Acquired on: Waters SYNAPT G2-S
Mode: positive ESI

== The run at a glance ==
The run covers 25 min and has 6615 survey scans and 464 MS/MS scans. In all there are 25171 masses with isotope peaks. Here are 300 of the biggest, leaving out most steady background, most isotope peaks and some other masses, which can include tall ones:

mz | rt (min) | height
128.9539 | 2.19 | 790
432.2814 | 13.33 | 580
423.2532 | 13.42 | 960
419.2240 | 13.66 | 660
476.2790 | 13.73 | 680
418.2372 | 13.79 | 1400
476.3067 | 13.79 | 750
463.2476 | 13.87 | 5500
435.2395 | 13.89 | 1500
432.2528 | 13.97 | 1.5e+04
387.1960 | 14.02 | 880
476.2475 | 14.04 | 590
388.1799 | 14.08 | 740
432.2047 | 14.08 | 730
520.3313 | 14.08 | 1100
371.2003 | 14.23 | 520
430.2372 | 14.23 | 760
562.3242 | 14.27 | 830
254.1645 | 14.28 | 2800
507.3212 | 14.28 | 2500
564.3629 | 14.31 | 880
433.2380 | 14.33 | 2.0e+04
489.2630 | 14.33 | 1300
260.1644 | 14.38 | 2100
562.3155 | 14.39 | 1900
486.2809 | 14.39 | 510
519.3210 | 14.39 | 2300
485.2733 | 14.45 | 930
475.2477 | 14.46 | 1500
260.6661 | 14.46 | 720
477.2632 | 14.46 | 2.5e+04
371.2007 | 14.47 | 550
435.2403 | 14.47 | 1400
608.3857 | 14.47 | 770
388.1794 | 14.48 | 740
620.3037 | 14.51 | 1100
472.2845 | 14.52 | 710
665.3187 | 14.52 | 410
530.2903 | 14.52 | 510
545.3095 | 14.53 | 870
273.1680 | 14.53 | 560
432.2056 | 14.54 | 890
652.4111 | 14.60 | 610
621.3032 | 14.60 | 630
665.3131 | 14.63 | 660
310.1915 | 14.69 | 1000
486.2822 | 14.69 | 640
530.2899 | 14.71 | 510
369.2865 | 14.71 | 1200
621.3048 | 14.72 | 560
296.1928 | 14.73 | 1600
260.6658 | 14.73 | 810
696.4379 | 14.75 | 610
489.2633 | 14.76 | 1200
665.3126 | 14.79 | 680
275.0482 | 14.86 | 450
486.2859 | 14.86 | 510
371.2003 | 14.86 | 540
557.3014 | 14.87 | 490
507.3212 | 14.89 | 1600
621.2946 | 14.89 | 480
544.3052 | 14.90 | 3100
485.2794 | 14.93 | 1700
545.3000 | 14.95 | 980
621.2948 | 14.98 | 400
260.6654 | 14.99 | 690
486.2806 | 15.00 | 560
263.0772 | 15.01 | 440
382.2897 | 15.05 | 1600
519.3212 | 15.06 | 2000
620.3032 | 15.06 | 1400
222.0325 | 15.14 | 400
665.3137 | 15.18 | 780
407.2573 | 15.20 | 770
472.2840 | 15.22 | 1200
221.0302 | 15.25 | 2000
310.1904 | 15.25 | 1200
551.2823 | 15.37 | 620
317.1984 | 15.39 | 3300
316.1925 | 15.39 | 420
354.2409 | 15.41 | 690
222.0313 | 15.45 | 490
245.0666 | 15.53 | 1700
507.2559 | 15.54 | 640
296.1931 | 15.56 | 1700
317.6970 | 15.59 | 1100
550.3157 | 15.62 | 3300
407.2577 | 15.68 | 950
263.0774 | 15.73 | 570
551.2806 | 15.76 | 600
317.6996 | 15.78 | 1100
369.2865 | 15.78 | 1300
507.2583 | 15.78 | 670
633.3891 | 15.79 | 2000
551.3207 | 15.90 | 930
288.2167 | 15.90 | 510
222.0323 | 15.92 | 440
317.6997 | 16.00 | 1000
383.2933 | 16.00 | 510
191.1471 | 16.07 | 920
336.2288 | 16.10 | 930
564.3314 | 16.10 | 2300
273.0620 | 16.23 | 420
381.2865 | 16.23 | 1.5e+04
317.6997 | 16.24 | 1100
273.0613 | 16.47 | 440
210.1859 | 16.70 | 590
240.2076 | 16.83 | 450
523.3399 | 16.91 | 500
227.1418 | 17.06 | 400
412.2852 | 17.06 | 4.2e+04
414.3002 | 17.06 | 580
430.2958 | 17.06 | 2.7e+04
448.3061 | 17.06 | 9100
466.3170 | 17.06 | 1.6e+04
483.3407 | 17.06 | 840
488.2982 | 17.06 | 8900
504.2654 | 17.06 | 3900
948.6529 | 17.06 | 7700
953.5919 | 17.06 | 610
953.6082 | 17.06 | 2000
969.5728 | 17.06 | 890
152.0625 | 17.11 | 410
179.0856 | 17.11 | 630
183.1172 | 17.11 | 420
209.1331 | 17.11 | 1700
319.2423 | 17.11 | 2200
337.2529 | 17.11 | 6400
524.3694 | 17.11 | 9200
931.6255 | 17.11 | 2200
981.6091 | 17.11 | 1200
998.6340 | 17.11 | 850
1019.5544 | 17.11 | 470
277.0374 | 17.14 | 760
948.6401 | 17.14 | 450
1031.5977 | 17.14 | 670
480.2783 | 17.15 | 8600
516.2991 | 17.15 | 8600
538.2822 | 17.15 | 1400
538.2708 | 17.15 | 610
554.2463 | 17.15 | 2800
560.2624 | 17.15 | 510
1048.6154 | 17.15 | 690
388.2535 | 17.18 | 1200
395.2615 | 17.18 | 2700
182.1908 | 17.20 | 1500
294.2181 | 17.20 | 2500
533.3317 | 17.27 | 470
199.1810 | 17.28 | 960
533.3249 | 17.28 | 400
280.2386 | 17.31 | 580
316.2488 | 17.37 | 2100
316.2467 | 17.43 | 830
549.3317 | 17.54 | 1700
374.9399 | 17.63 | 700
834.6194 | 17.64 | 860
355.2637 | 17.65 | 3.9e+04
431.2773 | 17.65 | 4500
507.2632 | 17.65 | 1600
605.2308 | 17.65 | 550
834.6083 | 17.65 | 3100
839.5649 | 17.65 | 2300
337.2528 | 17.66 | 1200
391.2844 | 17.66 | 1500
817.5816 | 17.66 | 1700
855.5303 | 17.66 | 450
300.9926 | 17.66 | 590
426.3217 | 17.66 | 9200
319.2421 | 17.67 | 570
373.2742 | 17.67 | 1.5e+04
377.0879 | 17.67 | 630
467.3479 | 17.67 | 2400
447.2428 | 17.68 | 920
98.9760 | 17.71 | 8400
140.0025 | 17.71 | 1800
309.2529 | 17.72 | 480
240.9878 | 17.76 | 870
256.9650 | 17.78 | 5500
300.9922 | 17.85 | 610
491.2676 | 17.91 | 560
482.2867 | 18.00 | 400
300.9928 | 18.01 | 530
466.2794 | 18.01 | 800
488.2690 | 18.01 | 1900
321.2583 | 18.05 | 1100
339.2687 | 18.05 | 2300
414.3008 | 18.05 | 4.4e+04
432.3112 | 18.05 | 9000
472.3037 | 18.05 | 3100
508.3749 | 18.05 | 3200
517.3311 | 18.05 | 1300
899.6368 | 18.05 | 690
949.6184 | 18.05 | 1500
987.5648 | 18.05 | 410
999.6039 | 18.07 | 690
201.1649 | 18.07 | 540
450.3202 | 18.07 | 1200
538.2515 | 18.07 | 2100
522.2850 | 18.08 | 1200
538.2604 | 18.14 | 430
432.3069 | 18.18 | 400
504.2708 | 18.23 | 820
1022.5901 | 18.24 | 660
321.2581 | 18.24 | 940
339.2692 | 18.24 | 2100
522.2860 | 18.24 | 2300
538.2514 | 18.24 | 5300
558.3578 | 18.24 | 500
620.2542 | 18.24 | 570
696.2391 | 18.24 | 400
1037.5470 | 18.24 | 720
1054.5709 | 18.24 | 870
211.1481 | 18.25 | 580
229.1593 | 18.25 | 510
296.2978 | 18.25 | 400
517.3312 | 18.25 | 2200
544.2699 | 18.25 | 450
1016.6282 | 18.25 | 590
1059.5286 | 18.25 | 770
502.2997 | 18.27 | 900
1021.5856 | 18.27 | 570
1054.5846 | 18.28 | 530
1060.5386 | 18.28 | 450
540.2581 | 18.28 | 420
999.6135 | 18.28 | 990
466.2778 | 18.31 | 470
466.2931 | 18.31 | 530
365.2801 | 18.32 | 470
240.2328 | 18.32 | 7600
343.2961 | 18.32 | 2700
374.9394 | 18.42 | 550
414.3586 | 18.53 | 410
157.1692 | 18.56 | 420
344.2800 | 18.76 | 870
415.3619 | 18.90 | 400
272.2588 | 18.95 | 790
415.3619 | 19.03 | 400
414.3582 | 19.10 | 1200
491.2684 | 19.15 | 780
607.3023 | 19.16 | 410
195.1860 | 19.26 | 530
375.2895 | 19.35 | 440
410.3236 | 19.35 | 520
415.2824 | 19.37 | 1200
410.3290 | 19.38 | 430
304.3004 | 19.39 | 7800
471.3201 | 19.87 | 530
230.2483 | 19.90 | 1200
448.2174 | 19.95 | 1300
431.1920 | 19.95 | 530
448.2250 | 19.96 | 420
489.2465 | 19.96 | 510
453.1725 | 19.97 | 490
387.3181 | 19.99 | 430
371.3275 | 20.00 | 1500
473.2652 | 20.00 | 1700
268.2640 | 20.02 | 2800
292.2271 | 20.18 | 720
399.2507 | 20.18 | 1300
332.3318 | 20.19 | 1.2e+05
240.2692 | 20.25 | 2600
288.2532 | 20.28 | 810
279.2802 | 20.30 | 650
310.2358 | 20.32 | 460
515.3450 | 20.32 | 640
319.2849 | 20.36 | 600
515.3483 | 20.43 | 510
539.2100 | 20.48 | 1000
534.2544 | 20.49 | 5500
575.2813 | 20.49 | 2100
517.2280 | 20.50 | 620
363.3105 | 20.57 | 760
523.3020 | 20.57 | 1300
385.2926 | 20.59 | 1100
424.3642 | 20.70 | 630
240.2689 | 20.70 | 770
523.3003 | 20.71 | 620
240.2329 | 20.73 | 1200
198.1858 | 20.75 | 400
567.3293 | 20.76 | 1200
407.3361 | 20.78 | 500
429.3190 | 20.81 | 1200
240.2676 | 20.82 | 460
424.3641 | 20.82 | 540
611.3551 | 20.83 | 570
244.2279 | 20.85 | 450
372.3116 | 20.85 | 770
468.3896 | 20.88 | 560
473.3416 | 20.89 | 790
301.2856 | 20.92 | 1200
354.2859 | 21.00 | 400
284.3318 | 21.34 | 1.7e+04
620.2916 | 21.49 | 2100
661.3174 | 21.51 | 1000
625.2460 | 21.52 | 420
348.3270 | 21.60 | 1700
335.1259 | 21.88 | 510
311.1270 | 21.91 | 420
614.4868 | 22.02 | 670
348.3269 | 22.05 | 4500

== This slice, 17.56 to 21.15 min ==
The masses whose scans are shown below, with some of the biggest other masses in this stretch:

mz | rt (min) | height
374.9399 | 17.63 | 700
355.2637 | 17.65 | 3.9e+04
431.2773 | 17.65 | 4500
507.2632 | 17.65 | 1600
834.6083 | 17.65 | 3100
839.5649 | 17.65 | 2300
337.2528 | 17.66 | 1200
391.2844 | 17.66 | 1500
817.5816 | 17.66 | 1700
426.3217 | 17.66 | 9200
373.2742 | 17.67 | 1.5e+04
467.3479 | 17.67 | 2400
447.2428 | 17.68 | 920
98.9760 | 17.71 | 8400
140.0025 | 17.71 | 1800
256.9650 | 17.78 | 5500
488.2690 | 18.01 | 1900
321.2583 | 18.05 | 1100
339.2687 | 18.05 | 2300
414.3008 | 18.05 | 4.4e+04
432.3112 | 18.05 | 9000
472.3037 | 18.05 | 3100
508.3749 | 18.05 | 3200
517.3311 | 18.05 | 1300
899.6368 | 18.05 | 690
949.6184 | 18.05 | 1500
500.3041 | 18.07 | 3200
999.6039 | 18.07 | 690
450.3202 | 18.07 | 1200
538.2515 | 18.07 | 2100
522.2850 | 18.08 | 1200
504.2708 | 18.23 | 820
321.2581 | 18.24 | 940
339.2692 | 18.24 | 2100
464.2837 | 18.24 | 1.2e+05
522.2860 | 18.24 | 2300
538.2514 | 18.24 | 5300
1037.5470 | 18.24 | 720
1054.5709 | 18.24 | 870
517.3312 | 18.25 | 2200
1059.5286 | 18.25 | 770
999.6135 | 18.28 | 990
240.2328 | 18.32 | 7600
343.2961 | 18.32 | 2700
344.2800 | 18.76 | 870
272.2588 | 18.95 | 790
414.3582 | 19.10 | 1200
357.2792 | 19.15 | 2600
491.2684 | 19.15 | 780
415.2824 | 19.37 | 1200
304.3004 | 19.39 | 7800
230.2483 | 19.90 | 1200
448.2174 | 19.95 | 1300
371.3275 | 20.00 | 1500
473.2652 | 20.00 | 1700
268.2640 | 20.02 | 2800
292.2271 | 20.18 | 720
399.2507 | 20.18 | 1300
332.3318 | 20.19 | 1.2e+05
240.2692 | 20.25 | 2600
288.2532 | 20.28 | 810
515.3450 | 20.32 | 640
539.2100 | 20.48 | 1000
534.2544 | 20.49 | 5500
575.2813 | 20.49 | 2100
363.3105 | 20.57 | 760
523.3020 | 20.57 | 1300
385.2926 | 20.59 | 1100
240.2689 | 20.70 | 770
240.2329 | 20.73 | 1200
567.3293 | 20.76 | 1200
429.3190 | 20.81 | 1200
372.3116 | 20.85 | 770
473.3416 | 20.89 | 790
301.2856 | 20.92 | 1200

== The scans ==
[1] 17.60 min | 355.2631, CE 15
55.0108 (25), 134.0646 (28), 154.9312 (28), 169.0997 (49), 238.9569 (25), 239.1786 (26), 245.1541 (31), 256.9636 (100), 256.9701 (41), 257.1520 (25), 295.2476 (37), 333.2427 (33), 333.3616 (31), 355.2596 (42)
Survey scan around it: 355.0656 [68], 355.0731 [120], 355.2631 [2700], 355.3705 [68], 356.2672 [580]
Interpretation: Best ion formula, uncertain: C24H35O2+. Another ion of the same compound would help confirm this. Some main peaks are unassigned, so the spectrum may be mixed.

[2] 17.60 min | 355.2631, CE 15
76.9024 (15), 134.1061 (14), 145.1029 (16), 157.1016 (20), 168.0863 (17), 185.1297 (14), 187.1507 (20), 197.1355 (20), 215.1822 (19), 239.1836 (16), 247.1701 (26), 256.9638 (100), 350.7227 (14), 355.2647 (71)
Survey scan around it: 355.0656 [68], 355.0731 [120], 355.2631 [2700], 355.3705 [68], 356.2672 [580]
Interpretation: Best ion formula, uncertain: C24H35O2+. Another ion of the same compound would help confirm this. Some main peaks are unassigned, so the spectrum may be mixed.

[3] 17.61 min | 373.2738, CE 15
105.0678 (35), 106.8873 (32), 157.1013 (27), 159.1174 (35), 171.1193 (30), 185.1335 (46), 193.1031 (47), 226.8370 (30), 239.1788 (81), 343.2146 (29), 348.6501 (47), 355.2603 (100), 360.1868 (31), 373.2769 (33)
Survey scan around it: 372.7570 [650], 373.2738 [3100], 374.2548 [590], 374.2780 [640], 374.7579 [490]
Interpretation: Best ion formula, uncertain: C24H37O3+. Some main peaks are unassigned, so the spectrum may be mixed.

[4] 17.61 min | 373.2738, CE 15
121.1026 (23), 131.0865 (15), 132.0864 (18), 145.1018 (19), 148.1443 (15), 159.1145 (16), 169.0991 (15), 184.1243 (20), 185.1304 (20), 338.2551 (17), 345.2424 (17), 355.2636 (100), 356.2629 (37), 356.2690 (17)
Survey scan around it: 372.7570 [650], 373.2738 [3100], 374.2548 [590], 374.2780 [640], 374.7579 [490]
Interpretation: Best ion formula, uncertain: C24H37O3+.
Chance of each structure:
  cholic acid, CC(CCC(=O)O)C1CCC2C3C(O)CC4CC(O)CCC4(C)C3CC(O)C12C as [M+H-2H2O]+ (7%)
  3-hydroxy-9,10-seco-5,7,10(19)-cholatrien-24-oic acid, C=C1CCC(O)CC1=CC=C1CCCC2(C)C1CCC2C(C)CCC(=O)O as [M+H]+ (3%)
  other (90%)
Peaks:
  355.2636: C24H35O2+ loss of H2O
  345.2424: C22H33O3+ loss of C2H4
  185.1304: C14H17+
  169.0991: C13H13+
  159.1145: C12H15+
  145.1018: C11H13+
  131.0865: C10H11+
  121.1026: C9H13+

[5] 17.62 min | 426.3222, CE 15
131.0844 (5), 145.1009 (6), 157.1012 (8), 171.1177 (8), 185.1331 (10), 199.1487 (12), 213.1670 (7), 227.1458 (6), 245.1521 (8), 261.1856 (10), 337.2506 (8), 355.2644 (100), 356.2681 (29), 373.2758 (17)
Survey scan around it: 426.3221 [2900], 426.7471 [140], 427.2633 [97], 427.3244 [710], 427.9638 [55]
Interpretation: C24H40O5, [M+NH4]+: cholic acid or an isomer (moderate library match). CC(CCC(=O)O)C1CCC2C3C(O)CC4CC(O)CCC4(C)C3CC(O)C12C.
Peaks:
  373.2758: C24H37O3+ loss of 2 H2O + NH3
  355.2644: C24H35O2+
  337.2506: C24H33O+
  199.1487: C15H19+
  185.1331: C14H17+
  171.1177: C13H15+
  157.1012: C12H13+
  145.1009: C11H13+
  131.0844: C10H11+

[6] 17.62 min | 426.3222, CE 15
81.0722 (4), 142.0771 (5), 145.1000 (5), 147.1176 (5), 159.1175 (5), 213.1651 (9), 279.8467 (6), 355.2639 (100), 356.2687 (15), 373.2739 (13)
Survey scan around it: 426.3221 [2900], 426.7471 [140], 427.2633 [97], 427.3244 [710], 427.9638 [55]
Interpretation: [M+NH4]+ of C24H40O5. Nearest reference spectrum cholic acid, CC(CCC(=O)O)C1CCC2C3C(O)CC4CC(O)CCC4(C)C3CC(O)C12C; the fit is partial, so an isomer is as likely.
Peaks:
  373.2739: C24H37O3+ loss of 2 H2O + NH3
  355.2639: C24H35O2+
  213.1651: C16H21+
  159.1175: C12H15+
  147.1176: C11H15+
  145.1000: C11H13+

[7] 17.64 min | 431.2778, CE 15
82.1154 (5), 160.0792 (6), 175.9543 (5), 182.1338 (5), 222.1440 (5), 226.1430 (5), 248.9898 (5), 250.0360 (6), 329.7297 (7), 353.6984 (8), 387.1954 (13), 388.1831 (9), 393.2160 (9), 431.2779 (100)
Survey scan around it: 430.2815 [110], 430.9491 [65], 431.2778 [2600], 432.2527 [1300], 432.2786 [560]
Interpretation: Appears at about the same time as scan 5, and the two masses fit one molecule, C24H40O5, as [M+NH4]+ there and [M+Na]+ here. The ion is then C24H40NaO5+.

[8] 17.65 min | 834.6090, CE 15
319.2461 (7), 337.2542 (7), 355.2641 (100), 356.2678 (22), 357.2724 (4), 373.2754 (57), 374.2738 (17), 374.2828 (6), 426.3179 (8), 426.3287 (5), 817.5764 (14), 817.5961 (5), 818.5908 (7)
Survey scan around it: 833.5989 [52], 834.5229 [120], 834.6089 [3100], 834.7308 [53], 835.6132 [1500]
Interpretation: Comes out with scan 5, and the two masses fit one molecule, C24H40O5, as [M+NH4]+ there and [2M+NH4]+ here. The ion is then C48H84NO10+.
Peaks:
  817.5764: C48H81O10+ loss of NH3
  374.2828: C27H36N+
  355.2641: C24H35O2+
  319.2461: C17H35O5+

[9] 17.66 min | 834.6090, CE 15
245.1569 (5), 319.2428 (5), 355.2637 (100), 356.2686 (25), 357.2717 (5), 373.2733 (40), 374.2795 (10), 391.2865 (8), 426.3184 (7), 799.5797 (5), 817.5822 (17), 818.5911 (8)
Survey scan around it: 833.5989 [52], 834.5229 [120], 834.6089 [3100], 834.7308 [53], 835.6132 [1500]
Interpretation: Appears at about the same time as scan 5, and together they fit one molecule, C24H40O5, as [M+NH4]+ there and [2M+NH4]+ here. That would make the ion C48H84NO10+.
Peaks:
  817.5822: C48H81O10+ loss of NH3
  373.2733: C24H37O3+
  355.2637: C24H35O2+

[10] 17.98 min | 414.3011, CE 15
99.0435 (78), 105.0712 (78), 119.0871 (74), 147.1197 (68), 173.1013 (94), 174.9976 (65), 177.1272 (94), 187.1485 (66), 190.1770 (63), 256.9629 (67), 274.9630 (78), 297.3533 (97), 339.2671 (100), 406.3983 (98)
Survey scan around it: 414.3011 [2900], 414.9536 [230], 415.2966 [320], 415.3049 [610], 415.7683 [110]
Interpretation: Composition C26H40NO3+; not identified further. Another ion of the same compound would help confirm this. Some main peaks are unassigned, so the spectrum may be mixed.

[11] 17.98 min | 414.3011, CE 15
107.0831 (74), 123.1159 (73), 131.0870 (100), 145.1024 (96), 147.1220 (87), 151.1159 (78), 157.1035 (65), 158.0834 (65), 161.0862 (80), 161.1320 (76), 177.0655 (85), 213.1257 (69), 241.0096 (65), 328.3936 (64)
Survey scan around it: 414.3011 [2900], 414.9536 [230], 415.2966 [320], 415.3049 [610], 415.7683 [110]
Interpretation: Composition C26H40NO3+; not identified further. Another ion of the same compound would help confirm this. Some main peaks are unassigned, so the spectrum may be mixed.

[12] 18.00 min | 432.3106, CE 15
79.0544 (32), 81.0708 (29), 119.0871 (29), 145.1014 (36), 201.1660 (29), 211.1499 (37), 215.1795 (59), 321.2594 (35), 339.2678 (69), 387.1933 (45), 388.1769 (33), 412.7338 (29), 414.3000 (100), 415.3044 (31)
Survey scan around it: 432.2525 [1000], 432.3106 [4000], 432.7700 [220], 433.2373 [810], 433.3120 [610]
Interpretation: Best ion formula, uncertain: C26H42NO4+.

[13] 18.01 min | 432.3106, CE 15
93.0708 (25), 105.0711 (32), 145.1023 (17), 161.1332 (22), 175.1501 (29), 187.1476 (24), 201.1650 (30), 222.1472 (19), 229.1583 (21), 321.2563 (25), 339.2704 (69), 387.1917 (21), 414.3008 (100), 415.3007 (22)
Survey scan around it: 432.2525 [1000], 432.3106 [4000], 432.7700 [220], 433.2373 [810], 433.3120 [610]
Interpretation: Likely Glycoursodeoxycholic acid, CC(CCC(=O)NCC(=O)O)C1CCC2C3C(O)CC4CC(O)CCC4(C)C3CCC12C or a close isomer (C26H43NO5, [M+H-H2O]+). Class: Steroids and steroid derivatives.
Chance of each structure for C26H43NO5 [M+H-H2O]+:
  Glycoursodeoxycholic acid, CC(CCC(=O)NCC(=O)O)C1CCC2C3C(O)CC4CC(O)CCC4(C)C3CCC12C (48%)
  glycodeoxycholic acid, CC(CCC(=O)NCC(=O)O)C1CCC2C3CCC4CC(O)CCC4(C)C3CC(O)C12C (5%)
  Glycohyodeoxycholic acid, CC(CCC(=O)NCC(=O)O)C1CCC2C3CC(O)C4CC(O)CCC4(C)C3CCC12C (5%)
  other (42%)
Peaks:
  414.3008: C26H40NO3+ loss of H2O
  339.2704: C24H35O+ loss of C2H7NO3
  321.2563: C24H33+
  229.1583: C16H21O+
  222.1472: C13H20NO2+
  201.1650: C15H21+
  187.1476: C14H19+
  161.1332: C12H17+
  145.1023: C11H13+
  105.0711: C8H9+
  93.0708: C7H9+

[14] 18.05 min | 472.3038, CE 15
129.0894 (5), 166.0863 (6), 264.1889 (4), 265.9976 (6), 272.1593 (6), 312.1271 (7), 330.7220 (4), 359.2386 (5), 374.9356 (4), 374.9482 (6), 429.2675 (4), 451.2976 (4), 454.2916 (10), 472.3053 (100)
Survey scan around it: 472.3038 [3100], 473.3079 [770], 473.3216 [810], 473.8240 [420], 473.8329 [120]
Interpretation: Losses from the precursor: H2O to 454.2916.

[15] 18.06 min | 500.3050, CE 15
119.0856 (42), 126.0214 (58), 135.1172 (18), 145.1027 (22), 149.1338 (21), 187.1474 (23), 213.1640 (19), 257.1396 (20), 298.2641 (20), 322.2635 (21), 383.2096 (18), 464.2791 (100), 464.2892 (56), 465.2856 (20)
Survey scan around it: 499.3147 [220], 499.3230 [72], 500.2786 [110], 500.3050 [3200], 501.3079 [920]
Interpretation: Best ion formula, uncertain: C26H46NO6S+. Class: Steroids and steroid derivatives.
Chance of each structure for C26H45NO6S [M+H]+:
  Taurodeoxycholic acid, CC(CCC(=O)NCCS(=O)(=O)O)C1CCC2C3CCC4CC(O)CCC4(C)C3CC(O)C12C (10%)
  CC(CCC(=O)NCCS(=O)(=O)O)C1CCC2C1C(C)CC1C2C(O)CC2CC(O)CCC21C (5%)
  Taurochenodeoxycholic acid, CC(CCC(=O)NCCS(=O)(=O)O)C1CCC2C3C(O)CC4CC(O)CCC4(C)C3CCC12C (5%)
  other (80%)
Peaks:
  464.2791: C26H42NO4S+ loss of 2 H2O
  187.1474: C14H19+
  149.1338: C11H17+
  145.1027: C8H17S+
  135.1172: C10H15+
  126.0214: C2H8NO3S+
  119.0856: C9H11+

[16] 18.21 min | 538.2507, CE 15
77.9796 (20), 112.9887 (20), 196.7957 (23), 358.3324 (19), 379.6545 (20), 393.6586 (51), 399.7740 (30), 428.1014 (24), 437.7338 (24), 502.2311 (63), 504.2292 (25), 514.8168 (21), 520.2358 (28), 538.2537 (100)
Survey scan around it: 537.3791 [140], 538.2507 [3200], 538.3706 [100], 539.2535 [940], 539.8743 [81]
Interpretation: Losses from the precursor: H2O to 520.2358, 2 H2O to 502.2311.

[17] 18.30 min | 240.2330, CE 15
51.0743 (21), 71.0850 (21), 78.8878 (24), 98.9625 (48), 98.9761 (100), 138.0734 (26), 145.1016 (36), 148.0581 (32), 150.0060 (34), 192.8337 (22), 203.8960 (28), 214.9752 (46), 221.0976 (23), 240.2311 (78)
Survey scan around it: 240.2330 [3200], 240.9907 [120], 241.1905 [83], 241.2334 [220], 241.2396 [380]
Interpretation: Composition C15H30NO+; not identified further. Possibly formed in the source. Some main peaks are unassigned, so the spectrum may be mixed.

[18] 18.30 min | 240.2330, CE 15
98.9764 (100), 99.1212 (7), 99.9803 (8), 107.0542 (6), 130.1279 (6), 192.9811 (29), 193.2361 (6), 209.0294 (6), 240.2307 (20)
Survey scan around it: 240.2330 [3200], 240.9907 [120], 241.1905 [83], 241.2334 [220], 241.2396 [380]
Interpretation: Composition C15H30NO+; not identified further. Possibly formed in the source. Some main peaks are unassigned, so the spectrum may be mixed.

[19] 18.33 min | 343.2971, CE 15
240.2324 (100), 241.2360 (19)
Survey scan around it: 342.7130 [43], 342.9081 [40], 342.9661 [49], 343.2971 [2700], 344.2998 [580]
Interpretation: Composition C19H39N2O3+; not identified further. Class: Carboxylic acids and derivatives.
Peaks:
  240.2324: C15H30NO+

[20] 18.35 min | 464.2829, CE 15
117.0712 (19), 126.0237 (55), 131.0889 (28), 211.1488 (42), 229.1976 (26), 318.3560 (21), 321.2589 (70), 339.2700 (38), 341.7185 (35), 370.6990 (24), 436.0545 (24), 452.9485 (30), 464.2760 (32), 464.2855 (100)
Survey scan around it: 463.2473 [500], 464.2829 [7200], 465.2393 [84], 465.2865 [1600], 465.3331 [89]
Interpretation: Unknown.

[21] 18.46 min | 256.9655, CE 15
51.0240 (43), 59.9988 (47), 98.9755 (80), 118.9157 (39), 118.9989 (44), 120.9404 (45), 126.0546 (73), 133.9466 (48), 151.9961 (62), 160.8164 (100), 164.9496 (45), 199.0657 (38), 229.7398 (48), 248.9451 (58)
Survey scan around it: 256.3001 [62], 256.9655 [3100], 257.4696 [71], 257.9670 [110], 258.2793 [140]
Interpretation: Unknown.

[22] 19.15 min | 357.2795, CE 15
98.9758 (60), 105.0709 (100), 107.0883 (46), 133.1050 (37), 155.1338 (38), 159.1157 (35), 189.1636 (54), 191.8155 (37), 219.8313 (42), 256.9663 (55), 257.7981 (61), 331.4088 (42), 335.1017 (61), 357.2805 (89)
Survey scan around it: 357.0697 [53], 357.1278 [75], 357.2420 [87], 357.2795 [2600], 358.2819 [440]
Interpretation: Unassigned.

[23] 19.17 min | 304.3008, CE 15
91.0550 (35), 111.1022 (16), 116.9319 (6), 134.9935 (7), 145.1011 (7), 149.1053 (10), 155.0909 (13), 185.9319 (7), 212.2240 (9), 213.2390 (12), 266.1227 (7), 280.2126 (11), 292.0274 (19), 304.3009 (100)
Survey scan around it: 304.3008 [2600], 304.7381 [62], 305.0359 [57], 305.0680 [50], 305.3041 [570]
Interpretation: Composition C21H38N+; not identified further. A better scan would help confirm this.

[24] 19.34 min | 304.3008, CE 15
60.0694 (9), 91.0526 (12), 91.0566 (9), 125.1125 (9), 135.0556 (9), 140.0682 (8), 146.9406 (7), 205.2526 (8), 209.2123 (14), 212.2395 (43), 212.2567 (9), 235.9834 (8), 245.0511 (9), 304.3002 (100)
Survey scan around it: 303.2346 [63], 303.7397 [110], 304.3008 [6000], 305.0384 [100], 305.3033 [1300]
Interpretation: Composition C21H38N+; not identified further. A better scan would help confirm this.

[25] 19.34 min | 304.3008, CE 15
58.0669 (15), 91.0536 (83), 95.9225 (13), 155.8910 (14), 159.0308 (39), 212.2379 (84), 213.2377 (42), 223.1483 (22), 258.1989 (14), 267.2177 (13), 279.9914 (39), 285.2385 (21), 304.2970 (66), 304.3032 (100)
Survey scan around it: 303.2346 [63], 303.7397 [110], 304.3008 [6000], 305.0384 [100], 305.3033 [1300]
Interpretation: Tentatively Benzododecinium, CCCCCCCCCCCC[N+](C)(C)Cc1ccccc1 or a related isomer (C21H38N, [M]+).

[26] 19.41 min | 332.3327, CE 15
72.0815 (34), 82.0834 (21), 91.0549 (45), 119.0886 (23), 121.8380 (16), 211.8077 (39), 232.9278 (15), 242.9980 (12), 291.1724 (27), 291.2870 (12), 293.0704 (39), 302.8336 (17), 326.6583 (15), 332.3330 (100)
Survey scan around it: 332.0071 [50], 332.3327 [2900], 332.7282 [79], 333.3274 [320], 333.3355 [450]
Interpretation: Best ion formula, uncertain: C23H42N+. A better scan would help confirm this. Some main peaks are unassigned, so the spectrum may be mixed.

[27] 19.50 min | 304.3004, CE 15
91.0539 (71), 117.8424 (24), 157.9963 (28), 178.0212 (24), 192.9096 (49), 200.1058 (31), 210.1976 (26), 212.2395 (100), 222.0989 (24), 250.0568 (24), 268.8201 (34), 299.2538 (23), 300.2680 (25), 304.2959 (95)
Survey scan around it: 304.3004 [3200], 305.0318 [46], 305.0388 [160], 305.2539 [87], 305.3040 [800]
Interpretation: Composition C21H38N+; not identified further. A better scan would help confirm this. Some main peaks are unassigned, so the spectrum may be mixed.

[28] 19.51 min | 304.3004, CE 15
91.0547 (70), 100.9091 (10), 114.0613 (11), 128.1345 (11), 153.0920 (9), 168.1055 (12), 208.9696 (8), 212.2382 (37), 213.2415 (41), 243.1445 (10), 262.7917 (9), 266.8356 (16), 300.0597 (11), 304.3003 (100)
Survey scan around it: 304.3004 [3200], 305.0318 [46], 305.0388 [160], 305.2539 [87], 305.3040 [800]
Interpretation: Tentatively Benzododecinium, CCCCCCCCCCCC[N+](C)(C)Cc1ccccc1 or a related isomer (C21H38N, [M]+).

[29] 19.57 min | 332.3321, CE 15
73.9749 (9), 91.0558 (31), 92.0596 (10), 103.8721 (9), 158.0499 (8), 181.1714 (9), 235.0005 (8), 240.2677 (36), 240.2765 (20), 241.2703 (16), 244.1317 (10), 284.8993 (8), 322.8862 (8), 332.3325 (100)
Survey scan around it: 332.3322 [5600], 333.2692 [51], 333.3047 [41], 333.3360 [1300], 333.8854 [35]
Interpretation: Tentatively Benzyl-dimethyl-tetradecylammonium, CCCCCCCCCCCCCC[N+](C)(C)Cc1ccccc1 or a related isomer (C23H42N, [M]+).

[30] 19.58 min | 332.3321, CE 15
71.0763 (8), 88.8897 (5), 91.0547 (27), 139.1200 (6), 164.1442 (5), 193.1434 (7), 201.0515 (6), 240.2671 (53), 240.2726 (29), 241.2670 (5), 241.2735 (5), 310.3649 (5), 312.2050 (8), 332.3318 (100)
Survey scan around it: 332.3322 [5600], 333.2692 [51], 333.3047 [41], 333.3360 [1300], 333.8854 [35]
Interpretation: Likely Benzyl-dimethyl-tetradecylammonium, CCCCCCCCCCCCCC[N+](C)(C)Cc1ccccc1 or a close isomer (C23H42N, [M]+).
Chance of each structure:
  Benzyl-dimethyl-tetradecylammonium, CCCCCCCCCCCCCC[N+](C)(C)Cc1ccccc1 as [M]+ (42%)
  Piptamine(antibiotic), CCCCCCCCCCCCCCCN(C)Cc1ccccc1 as [M+H]+ (4%)
  other (54%)
Peaks:
  332.3318: C23H42N+ precursor
  240.2671: C16H34N+ loss of C7H8
  164.1442: C11H18N+
  91.0547: C7H7+

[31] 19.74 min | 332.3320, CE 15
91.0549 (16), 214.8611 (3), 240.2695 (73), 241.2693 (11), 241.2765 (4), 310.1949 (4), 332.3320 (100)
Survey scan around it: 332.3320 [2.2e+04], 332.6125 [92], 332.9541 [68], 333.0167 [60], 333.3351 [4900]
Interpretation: Likely Benzyl-dimethyl-tetradecylammonium, CCCCCCCCCCCCCC[N+](C)(C)Cc1ccccc1 or a close isomer (C23H42N, [M]+). Class: Benzene and substituted derivatives. A better scan would help confirm this.
Chance of each structure:
  Benzyl-dimethyl-tetradecylammonium, CCCCCCCCCCCCCC[N+](C)(C)Cc1ccccc1 as [M]+ (31%)
  Piptamine(antibiotic), CCCCCCCCCCCCCCCN(C)Cc1ccccc1 as [M+H]+ (3%)
  other (66%)
Peaks:
  332.3320: C23H42N+ precursor
  240.2695: C16H34N+ loss of C7H8
  91.0549: C7H7+

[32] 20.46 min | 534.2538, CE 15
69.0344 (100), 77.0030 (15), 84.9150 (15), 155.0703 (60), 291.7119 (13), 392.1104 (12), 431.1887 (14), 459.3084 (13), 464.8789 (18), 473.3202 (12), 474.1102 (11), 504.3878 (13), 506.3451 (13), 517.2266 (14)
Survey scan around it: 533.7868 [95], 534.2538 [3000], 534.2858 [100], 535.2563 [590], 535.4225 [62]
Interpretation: Losses from the precursor: NH3 to 517.2266.

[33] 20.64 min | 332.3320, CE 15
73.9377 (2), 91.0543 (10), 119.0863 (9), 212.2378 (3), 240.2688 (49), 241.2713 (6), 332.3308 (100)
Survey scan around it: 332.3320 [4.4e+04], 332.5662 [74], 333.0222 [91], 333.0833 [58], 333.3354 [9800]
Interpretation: Tentatively Benzyl-dimethyl-tetradecylammonium, CCCCCCCCCCCCCC[N+](C)(C)Cc1ccccc1 or a related isomer (C23H42N, [M]+). A better scan would help confirm this.
Peaks:
  332.3308: C23H42N+ precursor
  240.2688: C16H34N+ loss of C7H8
  212.2378: C14H30N+
  119.0863: C9H11+
  91.0543: C7H7+

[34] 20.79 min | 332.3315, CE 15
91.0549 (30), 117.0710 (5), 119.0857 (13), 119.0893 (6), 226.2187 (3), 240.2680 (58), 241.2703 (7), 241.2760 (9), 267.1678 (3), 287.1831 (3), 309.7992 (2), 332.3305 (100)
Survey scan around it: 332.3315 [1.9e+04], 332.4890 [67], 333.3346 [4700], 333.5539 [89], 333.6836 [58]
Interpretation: Likely Benzyl-dimethyl-tetradecylammonium, CCCCCCCCCCCCCC[N+](C)(C)Cc1ccccc1 or a close isomer (C23H42N, [M]+). Class: Benzene and substituted derivatives.
Peaks:
  332.3305: C23H42N+ precursor
  240.2680: C16H34N+ loss of C7H8
  119.0857: C9H11+
  117.0710: C9H9+
  91.0549: C7H7+

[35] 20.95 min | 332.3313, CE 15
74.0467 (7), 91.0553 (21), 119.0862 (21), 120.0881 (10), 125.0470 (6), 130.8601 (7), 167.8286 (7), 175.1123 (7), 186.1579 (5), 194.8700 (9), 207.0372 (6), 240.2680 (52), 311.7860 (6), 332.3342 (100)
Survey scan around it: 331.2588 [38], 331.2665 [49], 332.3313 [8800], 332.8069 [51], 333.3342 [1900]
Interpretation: Tentative formulas, best first: C23H42N+ 0.23.

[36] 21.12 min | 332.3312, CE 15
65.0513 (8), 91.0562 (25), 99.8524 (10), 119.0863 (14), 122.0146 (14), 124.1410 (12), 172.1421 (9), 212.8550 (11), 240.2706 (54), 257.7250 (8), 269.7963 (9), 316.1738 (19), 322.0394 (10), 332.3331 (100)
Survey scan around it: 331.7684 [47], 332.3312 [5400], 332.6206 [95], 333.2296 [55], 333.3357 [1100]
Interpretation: Best ion formula, uncertain: C23H42N+.

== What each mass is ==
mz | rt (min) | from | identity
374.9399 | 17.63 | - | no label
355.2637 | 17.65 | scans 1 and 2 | tentatively C24H35O2+ (the spectrum may be mixed)
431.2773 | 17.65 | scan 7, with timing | probably [M+Na]+ of the molecule that gives 426.3217 (tentatively cholic acid or an isomer)
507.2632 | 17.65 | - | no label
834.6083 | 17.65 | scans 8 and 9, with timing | probably [2M+NH4]+ of the molecule that gives 426.3217 (tentatively cholic acid or an isomer)
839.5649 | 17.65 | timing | probably [2M+Na]+ of the molecule that gives 426.3217 (tentatively cholic acid or an isomer)
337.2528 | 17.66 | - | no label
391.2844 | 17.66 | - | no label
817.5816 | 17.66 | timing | probably [2M+H]+ of the molecule that gives 426.3217 (tentatively cholic acid or an isomer)
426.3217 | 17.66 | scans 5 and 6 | tentatively cholic acid or an isomer, C24H40O5 [M+NH4]+
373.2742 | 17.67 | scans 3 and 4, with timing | probably [M+H-2H2O]+ of the molecule that gives 426.3217 (tentatively cholic acid or an isomer)
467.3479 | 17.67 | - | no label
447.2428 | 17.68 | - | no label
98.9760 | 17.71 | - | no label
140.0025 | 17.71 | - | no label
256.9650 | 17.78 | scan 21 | no label
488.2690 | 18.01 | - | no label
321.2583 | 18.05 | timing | probably an in-source fragment of the molecule that gives 432.3112 (likely Glycoursodeoxycholic acid or an isomer)
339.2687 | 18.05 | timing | probably an in-source fragment of the molecule that gives 432.3112 (likely Glycoursodeoxycholic acid or an isomer)
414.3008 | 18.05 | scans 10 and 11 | probably C26H40NO3+ (the spectrum may be mixed)
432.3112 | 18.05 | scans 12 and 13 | likely Glycoursodeoxycholic acid or an isomer, C26H43NO5 [M+H-H2O]+
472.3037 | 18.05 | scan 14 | no label
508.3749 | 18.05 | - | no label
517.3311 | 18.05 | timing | probably [M+NH4]+ of the molecule that gives 500.3041 (tentatively C26H45NO6S)
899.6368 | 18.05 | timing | probably [2M+H]+ of the molecule that gives 432.3112 (likely Glycoursodeoxycholic acid or an isomer)
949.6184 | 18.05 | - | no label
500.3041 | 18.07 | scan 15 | tentatively C26H46NO6S+, which with 522.2850, 517.3311 and 999.6039 fits [M+H]+ of C26H45NO6S
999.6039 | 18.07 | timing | probably [2M+H]+ of the molecule that gives 500.3041 (tentatively C26H45NO6S)
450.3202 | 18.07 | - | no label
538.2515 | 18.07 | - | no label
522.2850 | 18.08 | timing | probably [M+Na]+ of the molecule that gives 500.3041 (tentatively C26H45NO6S)
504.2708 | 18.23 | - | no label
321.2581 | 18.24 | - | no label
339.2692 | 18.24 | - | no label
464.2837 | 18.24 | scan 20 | no label
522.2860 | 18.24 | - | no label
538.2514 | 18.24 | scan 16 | no label
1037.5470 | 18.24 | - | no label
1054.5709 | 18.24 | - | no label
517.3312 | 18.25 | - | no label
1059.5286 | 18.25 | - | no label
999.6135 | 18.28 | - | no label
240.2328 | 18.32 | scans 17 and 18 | probably C15H30NO+ (the spectrum may be mixed)
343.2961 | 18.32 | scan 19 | C19H39N2O3+
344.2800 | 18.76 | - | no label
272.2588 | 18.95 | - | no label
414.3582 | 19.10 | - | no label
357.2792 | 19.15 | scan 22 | no label
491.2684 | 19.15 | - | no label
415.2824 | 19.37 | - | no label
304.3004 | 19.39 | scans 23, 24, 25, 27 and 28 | tentatively Benzododecinium or an isomer, C21H38N [M]+, usually a lab contaminant
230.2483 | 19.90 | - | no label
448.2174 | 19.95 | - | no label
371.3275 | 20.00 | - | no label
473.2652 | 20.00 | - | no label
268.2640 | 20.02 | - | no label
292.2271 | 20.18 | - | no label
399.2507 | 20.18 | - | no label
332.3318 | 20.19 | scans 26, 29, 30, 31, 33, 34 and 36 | likely Benzyl-dimethyl-tetradecylammonium or an isomer, C23H42N [M]+, usually a lab contaminant
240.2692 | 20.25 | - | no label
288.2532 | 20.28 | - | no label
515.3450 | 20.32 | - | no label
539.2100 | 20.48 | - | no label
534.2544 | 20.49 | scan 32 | no label
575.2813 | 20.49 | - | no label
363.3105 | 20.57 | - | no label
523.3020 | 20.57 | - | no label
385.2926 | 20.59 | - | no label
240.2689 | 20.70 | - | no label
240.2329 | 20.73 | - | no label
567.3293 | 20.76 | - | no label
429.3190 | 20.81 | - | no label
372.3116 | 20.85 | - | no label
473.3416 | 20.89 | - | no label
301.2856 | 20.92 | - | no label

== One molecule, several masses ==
- At 17.66 min, 6 masses probably come from one molecule, tentatively cholic acid or an isomer (C24H40O5): 426.3217 [M+NH4]+, 431.2773 [M+Na]+, 373.2742 [M+H-2H2O]+, 817.5816 [2M+H]+, 839.5649 [2M+Na]+ and 834.6083 [2M+NH4]+.
- At 18.05 min, 4 masses probably come from one molecule, likely Glycoursodeoxycholic acid or an isomer (C26H43NO5): 432.3112 [M+H-H2O]+, 899.6368 [2M+H]+, 321.2583 fragment and 339.2687 fragment.
- At 18.07 min, 4 masses probably come from one molecule, C26H45NO6S: 500.3041 [M+H]+, 522.2850 [M+Na]+, 517.3311 [M+NH4]+ and 999.6039 [2M+H]+.